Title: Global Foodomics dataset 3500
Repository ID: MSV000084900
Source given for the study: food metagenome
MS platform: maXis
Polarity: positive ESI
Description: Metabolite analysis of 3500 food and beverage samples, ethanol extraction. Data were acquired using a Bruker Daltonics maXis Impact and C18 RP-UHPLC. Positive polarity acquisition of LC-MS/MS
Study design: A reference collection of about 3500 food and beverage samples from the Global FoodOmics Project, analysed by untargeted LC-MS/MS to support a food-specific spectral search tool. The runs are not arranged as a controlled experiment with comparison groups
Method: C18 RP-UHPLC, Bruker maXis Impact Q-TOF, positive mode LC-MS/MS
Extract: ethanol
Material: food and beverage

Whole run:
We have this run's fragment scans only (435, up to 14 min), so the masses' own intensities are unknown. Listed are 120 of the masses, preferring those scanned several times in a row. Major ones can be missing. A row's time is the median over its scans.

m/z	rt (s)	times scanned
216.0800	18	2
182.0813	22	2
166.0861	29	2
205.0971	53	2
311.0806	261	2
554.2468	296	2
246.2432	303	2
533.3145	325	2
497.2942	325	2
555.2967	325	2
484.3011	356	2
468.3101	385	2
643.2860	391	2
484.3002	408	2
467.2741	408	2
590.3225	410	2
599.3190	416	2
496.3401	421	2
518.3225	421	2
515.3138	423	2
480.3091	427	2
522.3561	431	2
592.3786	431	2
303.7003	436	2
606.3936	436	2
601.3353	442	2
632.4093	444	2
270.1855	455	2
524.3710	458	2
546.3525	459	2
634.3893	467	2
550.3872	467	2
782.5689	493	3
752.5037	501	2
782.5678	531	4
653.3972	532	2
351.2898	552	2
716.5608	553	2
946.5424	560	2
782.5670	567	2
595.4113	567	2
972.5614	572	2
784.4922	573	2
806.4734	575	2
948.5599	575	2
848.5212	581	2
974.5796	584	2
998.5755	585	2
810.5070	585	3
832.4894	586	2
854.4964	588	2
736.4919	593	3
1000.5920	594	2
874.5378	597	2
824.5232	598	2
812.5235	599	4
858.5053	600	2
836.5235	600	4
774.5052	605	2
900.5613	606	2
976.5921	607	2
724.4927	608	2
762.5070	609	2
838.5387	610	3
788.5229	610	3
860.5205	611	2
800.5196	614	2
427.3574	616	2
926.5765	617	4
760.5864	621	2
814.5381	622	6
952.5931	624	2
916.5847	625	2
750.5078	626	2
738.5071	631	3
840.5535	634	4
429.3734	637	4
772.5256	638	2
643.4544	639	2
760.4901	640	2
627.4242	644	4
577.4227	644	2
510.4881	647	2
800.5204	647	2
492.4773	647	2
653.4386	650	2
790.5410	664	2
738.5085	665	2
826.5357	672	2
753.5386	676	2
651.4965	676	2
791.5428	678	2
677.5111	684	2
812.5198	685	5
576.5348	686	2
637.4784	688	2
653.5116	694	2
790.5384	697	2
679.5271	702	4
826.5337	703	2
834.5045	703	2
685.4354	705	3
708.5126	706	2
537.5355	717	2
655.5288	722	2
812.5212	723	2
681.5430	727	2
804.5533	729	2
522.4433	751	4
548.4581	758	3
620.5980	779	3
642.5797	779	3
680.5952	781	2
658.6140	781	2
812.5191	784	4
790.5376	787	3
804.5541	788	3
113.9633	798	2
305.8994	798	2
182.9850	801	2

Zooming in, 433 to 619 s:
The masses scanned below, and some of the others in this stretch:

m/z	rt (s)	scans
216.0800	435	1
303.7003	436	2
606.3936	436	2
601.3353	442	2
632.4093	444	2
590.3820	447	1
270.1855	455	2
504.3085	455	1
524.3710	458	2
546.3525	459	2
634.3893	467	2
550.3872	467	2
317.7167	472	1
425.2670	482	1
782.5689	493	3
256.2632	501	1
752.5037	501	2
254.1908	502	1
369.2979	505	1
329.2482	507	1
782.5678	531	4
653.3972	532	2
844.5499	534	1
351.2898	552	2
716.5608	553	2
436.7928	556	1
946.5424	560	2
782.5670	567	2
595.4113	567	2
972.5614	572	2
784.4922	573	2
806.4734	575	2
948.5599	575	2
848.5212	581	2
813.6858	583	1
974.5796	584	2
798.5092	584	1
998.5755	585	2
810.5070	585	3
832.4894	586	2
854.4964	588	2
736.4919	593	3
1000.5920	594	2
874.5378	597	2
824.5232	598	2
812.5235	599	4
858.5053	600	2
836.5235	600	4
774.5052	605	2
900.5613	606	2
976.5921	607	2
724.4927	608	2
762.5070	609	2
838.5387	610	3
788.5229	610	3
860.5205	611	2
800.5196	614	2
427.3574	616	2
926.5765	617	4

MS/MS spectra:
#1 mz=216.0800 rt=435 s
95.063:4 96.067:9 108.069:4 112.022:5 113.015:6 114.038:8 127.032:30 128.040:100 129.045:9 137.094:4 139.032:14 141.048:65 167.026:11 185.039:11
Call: Tentatively Ovothiol B, CNC(Cc1c(S)ncn1C)C(=O)O or a related isomer (C8H13N3O2S, [M+H]+). Confidence 0.51. Class: Carboxylic acids and derivatives.
Ranked candidates for C8H13N3O2S [M+H]+: 0.42 Ovothiol B, CNC(Cc1c(S)ncn1C)C(=O)O; 0.58 not listed
Peaks: m/z 167.026 C7H7N2OS+; m/z 141.048 C6H9N2S+ loss of C2H5NO2; m/z 139.032 C6H7N2S+ loss of C2H7NO2; m/z 127.032 C5H7N2S+ loss of C3H7NO2

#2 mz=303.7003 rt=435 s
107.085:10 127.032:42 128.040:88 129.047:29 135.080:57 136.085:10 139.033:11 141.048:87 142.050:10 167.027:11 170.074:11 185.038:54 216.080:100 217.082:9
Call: Formula: undetermined. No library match.

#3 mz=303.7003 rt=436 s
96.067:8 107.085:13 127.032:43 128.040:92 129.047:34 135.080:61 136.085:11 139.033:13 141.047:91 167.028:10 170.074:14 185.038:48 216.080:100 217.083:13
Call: Formula: undetermined. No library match.

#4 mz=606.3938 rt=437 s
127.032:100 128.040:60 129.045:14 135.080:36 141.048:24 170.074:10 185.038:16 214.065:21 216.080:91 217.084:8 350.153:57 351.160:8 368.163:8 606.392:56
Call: Candidate ion formulas, none certain: C33H56N3O5S+, score 0.27. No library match.

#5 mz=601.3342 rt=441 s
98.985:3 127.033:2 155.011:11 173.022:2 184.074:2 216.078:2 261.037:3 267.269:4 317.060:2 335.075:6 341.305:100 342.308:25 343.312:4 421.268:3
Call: Likely the lipid LPI 18:0 (C27H53O12P, [M+H]+). Confidence 0.78.
Peaks: m/z 341.305 C21H41O3+; m/z 155.011 C3H8O5P+

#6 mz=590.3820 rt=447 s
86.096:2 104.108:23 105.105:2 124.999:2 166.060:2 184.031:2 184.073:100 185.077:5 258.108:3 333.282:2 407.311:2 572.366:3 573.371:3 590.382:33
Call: Best ion formula, uncertain: C30H57NO8P+. This ion alone may not settle the call. Confidence 0.71.
Peaks: m/z 590.382 C30H57NO8P+ precursor; m/z 104.108 C5H14NO+

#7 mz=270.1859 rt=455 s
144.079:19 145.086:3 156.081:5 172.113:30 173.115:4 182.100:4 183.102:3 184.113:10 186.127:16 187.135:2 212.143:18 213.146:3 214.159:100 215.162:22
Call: Ion C18H24NO+, likely [M+H]+ of C18H23NO; structure open. Confidence 0.90.
Peaks: m/z 214.159 C15H20N+ loss of C3H4O; m/z 212.143 C15H18N+ loss of C3H6O; m/z 186.127 C13H16N+ loss of C5H8O; m/z 184.113 C13H14N+ loss of C5H10O; m/z 172.113 C12H14N+ loss of C6H10O; m/z 156.081 C11H10N+ loss of C7H14O

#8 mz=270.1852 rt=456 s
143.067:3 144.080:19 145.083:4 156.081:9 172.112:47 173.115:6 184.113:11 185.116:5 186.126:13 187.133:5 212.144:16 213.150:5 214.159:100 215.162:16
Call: Ion C18H24NO+, likely [M+H]+ of C18H23NO; structure open. Confidence 0.90.
Peaks: m/z 214.159 C15H20N+ loss of C3H4O; m/z 212.144 C15H18N+ loss of C3H6O; m/z 172.112 C12H14N+ loss of C6H10O; m/z 156.081 C11H10N+ loss of C7H14O; m/z 144.080 C10H10N+ loss of C8H14O

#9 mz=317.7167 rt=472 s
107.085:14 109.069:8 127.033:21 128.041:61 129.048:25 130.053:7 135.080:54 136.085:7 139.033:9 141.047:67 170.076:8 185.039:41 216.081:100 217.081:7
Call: Small ions: 107.085 C8H11+. Formula: undetermined. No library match.

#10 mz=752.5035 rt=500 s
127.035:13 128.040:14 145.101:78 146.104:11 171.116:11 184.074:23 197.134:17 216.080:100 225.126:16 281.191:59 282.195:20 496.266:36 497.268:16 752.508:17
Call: Small ions: 171.116 C13H15+, 145.101 C11H13+. Formula: undetermined. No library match.

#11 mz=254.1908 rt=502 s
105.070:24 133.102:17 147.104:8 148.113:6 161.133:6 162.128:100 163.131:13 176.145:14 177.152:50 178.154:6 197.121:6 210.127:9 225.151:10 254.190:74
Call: Small ions: 162.128 C11H16N+, 105.070 C8H9+. Formula: undetermined. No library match.

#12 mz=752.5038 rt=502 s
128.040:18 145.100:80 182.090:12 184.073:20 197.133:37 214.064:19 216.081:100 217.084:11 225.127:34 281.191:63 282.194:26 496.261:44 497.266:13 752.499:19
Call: Small ions: 145.100 C11H13+. Formula: undetermined. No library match.

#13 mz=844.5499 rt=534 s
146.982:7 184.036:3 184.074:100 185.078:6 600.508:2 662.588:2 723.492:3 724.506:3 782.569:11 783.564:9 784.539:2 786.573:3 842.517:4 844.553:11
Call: Likely the lipid PC 40:9;O (C48H78NO9P, [M+H]+). Confidence 0.80.

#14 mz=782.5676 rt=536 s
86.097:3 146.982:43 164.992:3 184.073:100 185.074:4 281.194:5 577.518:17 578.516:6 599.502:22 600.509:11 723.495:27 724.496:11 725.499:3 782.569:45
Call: Ion formula C42H82NNaO8P+; adduct and structure open. Confidence 0.97.
Peaks: m/z 782.569 C42H82NNaO8P+ precursor; m/z 723.495 C39H73NaO8P+ loss of C3H9N; m/z 146.982 C2H5NaO4P+

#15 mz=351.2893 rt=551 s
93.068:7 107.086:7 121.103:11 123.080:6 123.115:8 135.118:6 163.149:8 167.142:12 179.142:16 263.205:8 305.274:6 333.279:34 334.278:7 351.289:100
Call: Ion formula C22H39O3+; adduct and structure open. This scan alone may not settle the call.

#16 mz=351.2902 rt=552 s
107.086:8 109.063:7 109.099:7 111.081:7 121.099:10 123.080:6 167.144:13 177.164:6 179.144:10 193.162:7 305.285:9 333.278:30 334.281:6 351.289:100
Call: Tentatively 3,4-Dimethyl-5-pentyl-2-furanundecanoic acid, CCCCCc1oc(CCCCCCCCCCC(=O)O)c(C)c1C or a related isomer (C22H38O3, [M+H]+). This scan alone may not settle the call. Confidence 0.54.
Peaks: m/z 351.289 C22H39O3+ precursor; m/z 333.278 C22H37O2+ loss of H2O; m/z 179.144 C12H19O+ loss of C10H20O2; m/z 177.164 C13H21+ loss of C9H18O3; m/z 167.144 C11H19O+ loss of C11H20O2; m/z 123.080 C8H11O+; m/z 111.081 C7H11O+

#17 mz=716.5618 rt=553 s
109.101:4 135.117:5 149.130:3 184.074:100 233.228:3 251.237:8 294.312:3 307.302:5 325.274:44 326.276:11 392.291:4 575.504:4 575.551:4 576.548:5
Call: ether phosphatidylcholine; PC O-32:2; C40H78NO7P; [M+H]+. Sum composition; the individual chains are not resolved.
Peaks: m/z 576.548 C34H75NO3P+ loss of C6H4O4; m/z 575.551 C35H76O3P+ loss of C5H3NO4; m/z 392.291 C20H43NO4P+; m/z 325.274 C20H37O3+; m/z 251.237 C17H31O+; m/z 135.117 C10H15+; m/z 109.101 C8H13+

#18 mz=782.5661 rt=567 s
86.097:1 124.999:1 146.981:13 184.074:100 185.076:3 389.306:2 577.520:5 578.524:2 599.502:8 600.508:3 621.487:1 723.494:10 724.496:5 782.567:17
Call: Ion formula C42H82NNaO8P+; adduct and structure open. Confidence 0.97. Class: Glycerophospholipids.
Peaks: m/z 782.567 C42H82NNaO8P+ precursor; m/z 723.494 C39H73NaO8P+ loss of C3H9N; m/z 577.520 C37H69O4+; m/z 146.981 C2H5NaO4P+

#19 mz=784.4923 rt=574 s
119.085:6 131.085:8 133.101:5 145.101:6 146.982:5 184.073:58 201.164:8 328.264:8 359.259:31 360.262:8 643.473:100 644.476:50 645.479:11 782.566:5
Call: Ion formula C45H71NO8P+; adduct and structure open. Confidence 0.95. Class: Glycerophospholipids.
Peaks: m/z 643.473 C43H63O4+ loss of C2H8NO4P; m/z 359.259 C23H35O3+; m/z 328.264 C22H34NO+; m/z 201.164 C15H21+; m/z 145.101 C11H13+; m/z 133.101 C10H13+; m/z 131.085 C10H11+; m/z 119.085 C9H11+

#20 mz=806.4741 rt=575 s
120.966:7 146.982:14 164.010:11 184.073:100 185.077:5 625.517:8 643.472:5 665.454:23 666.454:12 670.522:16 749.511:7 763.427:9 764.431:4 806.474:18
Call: Ion formula C45H70NNaO8P+; adduct and structure open. Confidence 0.92. Class: Glycerophospholipids.
Peaks: m/z 806.474 C45H70NNaO8P+ precursor; m/z 763.427 C43H65NaO8P+ loss of C2H5N; m/z 643.472 C43H63O4+ loss of C2H7NNaO4P; m/z 146.982 C2H5NaO4P+

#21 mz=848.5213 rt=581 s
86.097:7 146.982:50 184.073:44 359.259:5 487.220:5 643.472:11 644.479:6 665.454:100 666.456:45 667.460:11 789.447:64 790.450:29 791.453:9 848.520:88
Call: Likely the lipid PC 40:10 (C48H76NO8P, [M+Na]+). Confidence 0.74.
Peaks: m/z 848.520 C48H76NNaO8P+ precursor; m/z 789.447 C45H67NaO8P+ loss of C3H9N; m/z 643.472 C43H63O4+; m/z 487.220 C25H37NaO6P+; m/z 359.259 C23H35O3+; m/z 146.982 C2H5NaO4P+; m/z 86.097 C5H12N+

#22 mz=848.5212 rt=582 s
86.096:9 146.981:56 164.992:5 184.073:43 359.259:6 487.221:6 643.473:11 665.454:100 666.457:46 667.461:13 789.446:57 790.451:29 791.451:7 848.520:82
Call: Likely the lipid PC 40:10 (C48H76NO8P, [M+Na]+). Confidence 0.74.
Peaks: m/z 848.520 C48H76NNaO8P+ precursor; m/z 790.451 C45H68NaO8P+•; m/z 789.446 C45H67NaO8P+ loss of C3H9N; m/z 487.221 C25H37NaO6P+; m/z 359.259 C23H35O3+; m/z 164.992 C2H7NaO5P+; m/z 146.981 C2H5NaO4P+; m/z 86.096 C5H12N+

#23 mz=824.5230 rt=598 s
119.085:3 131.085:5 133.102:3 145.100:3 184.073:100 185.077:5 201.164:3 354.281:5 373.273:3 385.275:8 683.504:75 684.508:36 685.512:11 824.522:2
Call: Best ion formula, uncertain: C46H76NNaO8P+. This scan alone may not settle the call. Confidence 0.74.
Peaks: m/z 824.522 C46H76NNaO8P+ precursor; m/z 683.504 C42H70NO4P+•; m/z 131.085 C10H11+

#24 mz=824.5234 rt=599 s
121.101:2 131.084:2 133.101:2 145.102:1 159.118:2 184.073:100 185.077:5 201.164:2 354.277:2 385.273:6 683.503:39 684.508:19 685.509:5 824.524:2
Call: Best ion formula, uncertain: C46H76NNaO8P+. This scan alone may not settle the call. Confidence 0.74.
Peaks: m/z 824.524 C46H76NNaO8P+ precursor; m/z 385.273 C25H37O3+

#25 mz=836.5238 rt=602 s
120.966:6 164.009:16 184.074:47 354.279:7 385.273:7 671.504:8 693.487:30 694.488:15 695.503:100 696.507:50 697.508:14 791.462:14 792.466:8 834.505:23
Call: Best ion formula, uncertain: C49H75NO8P+. Confidence 0.88. Class: Glycerophospholipids.
Peaks: m/z 791.462 C47H68O8P+ loss of C2H7N; m/z 695.503 C47H67O4+ loss of C2H8NO4P; m/z 671.504 C45H67O4+ loss of C4H8NO4P; m/z 385.273 C25H37O3+; m/z 354.279 C24H36NO+

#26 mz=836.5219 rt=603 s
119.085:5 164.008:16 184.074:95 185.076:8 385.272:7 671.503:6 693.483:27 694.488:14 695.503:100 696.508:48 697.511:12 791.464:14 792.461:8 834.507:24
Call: Best ion formula, uncertain: C49H75NO8P+. Confidence 0.88. Class: Glycerophospholipids.
Peaks: m/z 792.461 C46H67NO8P+ loss of C3H8; m/z 791.464 C47H68O8P+ loss of C2H7N; m/z 695.503 C47H67O4+ loss of C2H8NO4P; m/z 693.483 C40H70O7P+ loss of C9H5NO; m/z 119.085 C9H11+

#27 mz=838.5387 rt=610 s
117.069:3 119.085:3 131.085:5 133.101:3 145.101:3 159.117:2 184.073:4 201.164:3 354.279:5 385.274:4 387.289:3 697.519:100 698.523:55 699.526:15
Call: Fragments are those of a phosphatidylethanolamine. Mass fits PE 44:11, C49H76NO8P, as [M+H]+. Sum composition; the individual chains are not resolved.
Peaks: m/z 697.519 C47H69O4+ loss of C2H8NO4P; m/z 385.274 C25H37O3+; m/z 354.279 C24H36NO+; m/z 131.085 C10H11+

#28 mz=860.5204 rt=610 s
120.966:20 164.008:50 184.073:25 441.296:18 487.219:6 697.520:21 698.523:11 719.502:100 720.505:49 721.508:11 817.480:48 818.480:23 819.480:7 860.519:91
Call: Appears at about the same time as scan 27, and the two masses fit one molecule, C49H76NO8P, as [M+H]+ there and [M+Na]+ here. The ion is then C49H76NNaO8P+.
Peaks: m/z 860.519 C49H76NNaO8P+ precursor; m/z 817.480 C47H71NaO8P+ loss of C2H5N; m/z 697.520 C47H69O4+ loss of C2H7NNaO4P; m/z 164.008 C2H8NNaO4P+

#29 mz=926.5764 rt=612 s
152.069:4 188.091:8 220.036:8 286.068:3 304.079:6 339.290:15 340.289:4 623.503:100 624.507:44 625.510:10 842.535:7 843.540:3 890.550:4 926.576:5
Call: Tentatively CCC=CCC=CCC=CCC=CCC=CCC=CCCC(=O)OC(COC(=O)CCCCCCCCCCCCCCC)COP(=O)(O)OCCNCC1(O)OCC(O)C(O)C1O or a related isomer (C49H84NO13P, [M+H]+). Confidence 0.56.
Peaks: m/z 926.576 C49H85NO13P+ precursor; m/z 842.535 C48H77NO9P+; m/z 623.503 C41H67O4+; m/z 339.290 C24H37N+•; m/z 304.079 C8H19NO9P+; m/z 220.036 C7H11NO5P+; m/z 188.091 C8H14NO4+

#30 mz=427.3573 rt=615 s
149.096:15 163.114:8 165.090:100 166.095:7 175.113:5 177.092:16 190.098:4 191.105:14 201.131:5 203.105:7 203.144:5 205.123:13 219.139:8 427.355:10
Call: Ion C29H47O2+, likely [M+H]+ of C29H46O2; structure open. Confidence 0.70. Class: Prenol lipids. This scan alone may not settle the call.
Peaks: m/z 427.355 C29H47O2+ precursor; m/z 205.123 C13H17O2+; m/z 203.144 C14H19O+; m/z 191.105 C12H15O2+; m/z 177.092 C11H13O2+; m/z 165.090 C10H13O2+; m/z 149.096 C10H13O+

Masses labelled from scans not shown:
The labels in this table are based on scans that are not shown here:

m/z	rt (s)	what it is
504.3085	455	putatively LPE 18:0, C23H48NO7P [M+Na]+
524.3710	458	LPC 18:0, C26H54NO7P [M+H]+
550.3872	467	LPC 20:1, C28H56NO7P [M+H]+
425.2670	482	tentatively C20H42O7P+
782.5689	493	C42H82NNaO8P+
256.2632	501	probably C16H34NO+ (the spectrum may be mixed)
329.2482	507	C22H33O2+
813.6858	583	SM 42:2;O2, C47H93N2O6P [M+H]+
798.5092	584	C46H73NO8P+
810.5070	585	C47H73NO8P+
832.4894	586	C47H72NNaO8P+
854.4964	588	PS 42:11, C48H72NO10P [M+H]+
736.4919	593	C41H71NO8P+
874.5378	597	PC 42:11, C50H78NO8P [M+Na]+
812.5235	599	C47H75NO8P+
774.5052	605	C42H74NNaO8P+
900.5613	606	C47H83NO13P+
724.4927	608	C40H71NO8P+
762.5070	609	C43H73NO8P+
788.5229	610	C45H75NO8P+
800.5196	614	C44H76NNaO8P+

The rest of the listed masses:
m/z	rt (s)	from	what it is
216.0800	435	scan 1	tentatively Ovothiol B or an isomer, C8H13N3O2S [M+H]+
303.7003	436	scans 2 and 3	unlabelled
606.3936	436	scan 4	unlabelled
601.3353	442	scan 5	likely LPI 18:0, C27H53O12P [M+H]+
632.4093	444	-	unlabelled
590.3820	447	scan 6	tentatively C30H57NO8P+
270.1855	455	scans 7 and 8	probably C18H23NO [M+H]+
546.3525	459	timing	probably [M+Na]+ of the molecule that gives 524.3710 (LPC 18:0)
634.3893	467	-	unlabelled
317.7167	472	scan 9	unlabelled
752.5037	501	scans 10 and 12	unlabelled
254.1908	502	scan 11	unlabelled
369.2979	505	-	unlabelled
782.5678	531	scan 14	C42H82NNaO8P+
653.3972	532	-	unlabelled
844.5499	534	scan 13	likely PC 40:9;O, C48H78NO9P [M+H]+
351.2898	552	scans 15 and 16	tentatively 3,4-Dimethyl-5-pentyl-2-furanundecanoic acid or an isomer, C22H38O3 [M+H]+
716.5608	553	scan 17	PC O-32:2, C40H78NO7P [M+H]+
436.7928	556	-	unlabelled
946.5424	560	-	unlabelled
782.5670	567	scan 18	C42H82NNaO8P+
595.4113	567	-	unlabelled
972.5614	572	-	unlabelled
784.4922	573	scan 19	C45H71NO8P+
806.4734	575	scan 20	C45H70NNaO8P+
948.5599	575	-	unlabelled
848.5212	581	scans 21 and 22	likely PC 40:10, C48H76NO8P [M+Na]+
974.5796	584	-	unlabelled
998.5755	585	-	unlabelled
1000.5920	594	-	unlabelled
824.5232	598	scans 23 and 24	tentatively C46H76NNaO8P+
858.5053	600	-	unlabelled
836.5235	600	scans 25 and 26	tentatively C49H75NO8P+
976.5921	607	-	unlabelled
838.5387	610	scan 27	PE 44:11, C49H76NO8P [M+H]+
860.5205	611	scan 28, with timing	probably [M+Na]+ of the molecule that gives 838.5387 (PE 44:11)
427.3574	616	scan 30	probably C29H46O2 [M+H]+
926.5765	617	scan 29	tentatively CCC=CCC=CCC=CCC=CCC=CCC=CCCC(=O)OC(COC(=O)CCCCCCCCCCCCCCC)COP(=O)(O)OCCNCC1(O)OCC(O)C(O)C1O or an isomer, C49H84NO13P [M+H]+

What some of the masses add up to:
- At 458 s, 2 masses probably come from one molecule, LPC 18:0 (C26H54NO7P): 524.3710 [M+H]+ and 546.3525 [M+Na]+.
- At 610 s, 2 masses probably come from one molecule, PE 44:11 (C49H76NO8P): 838.5387 [M+H]+ and 860.5205 [M+Na]+.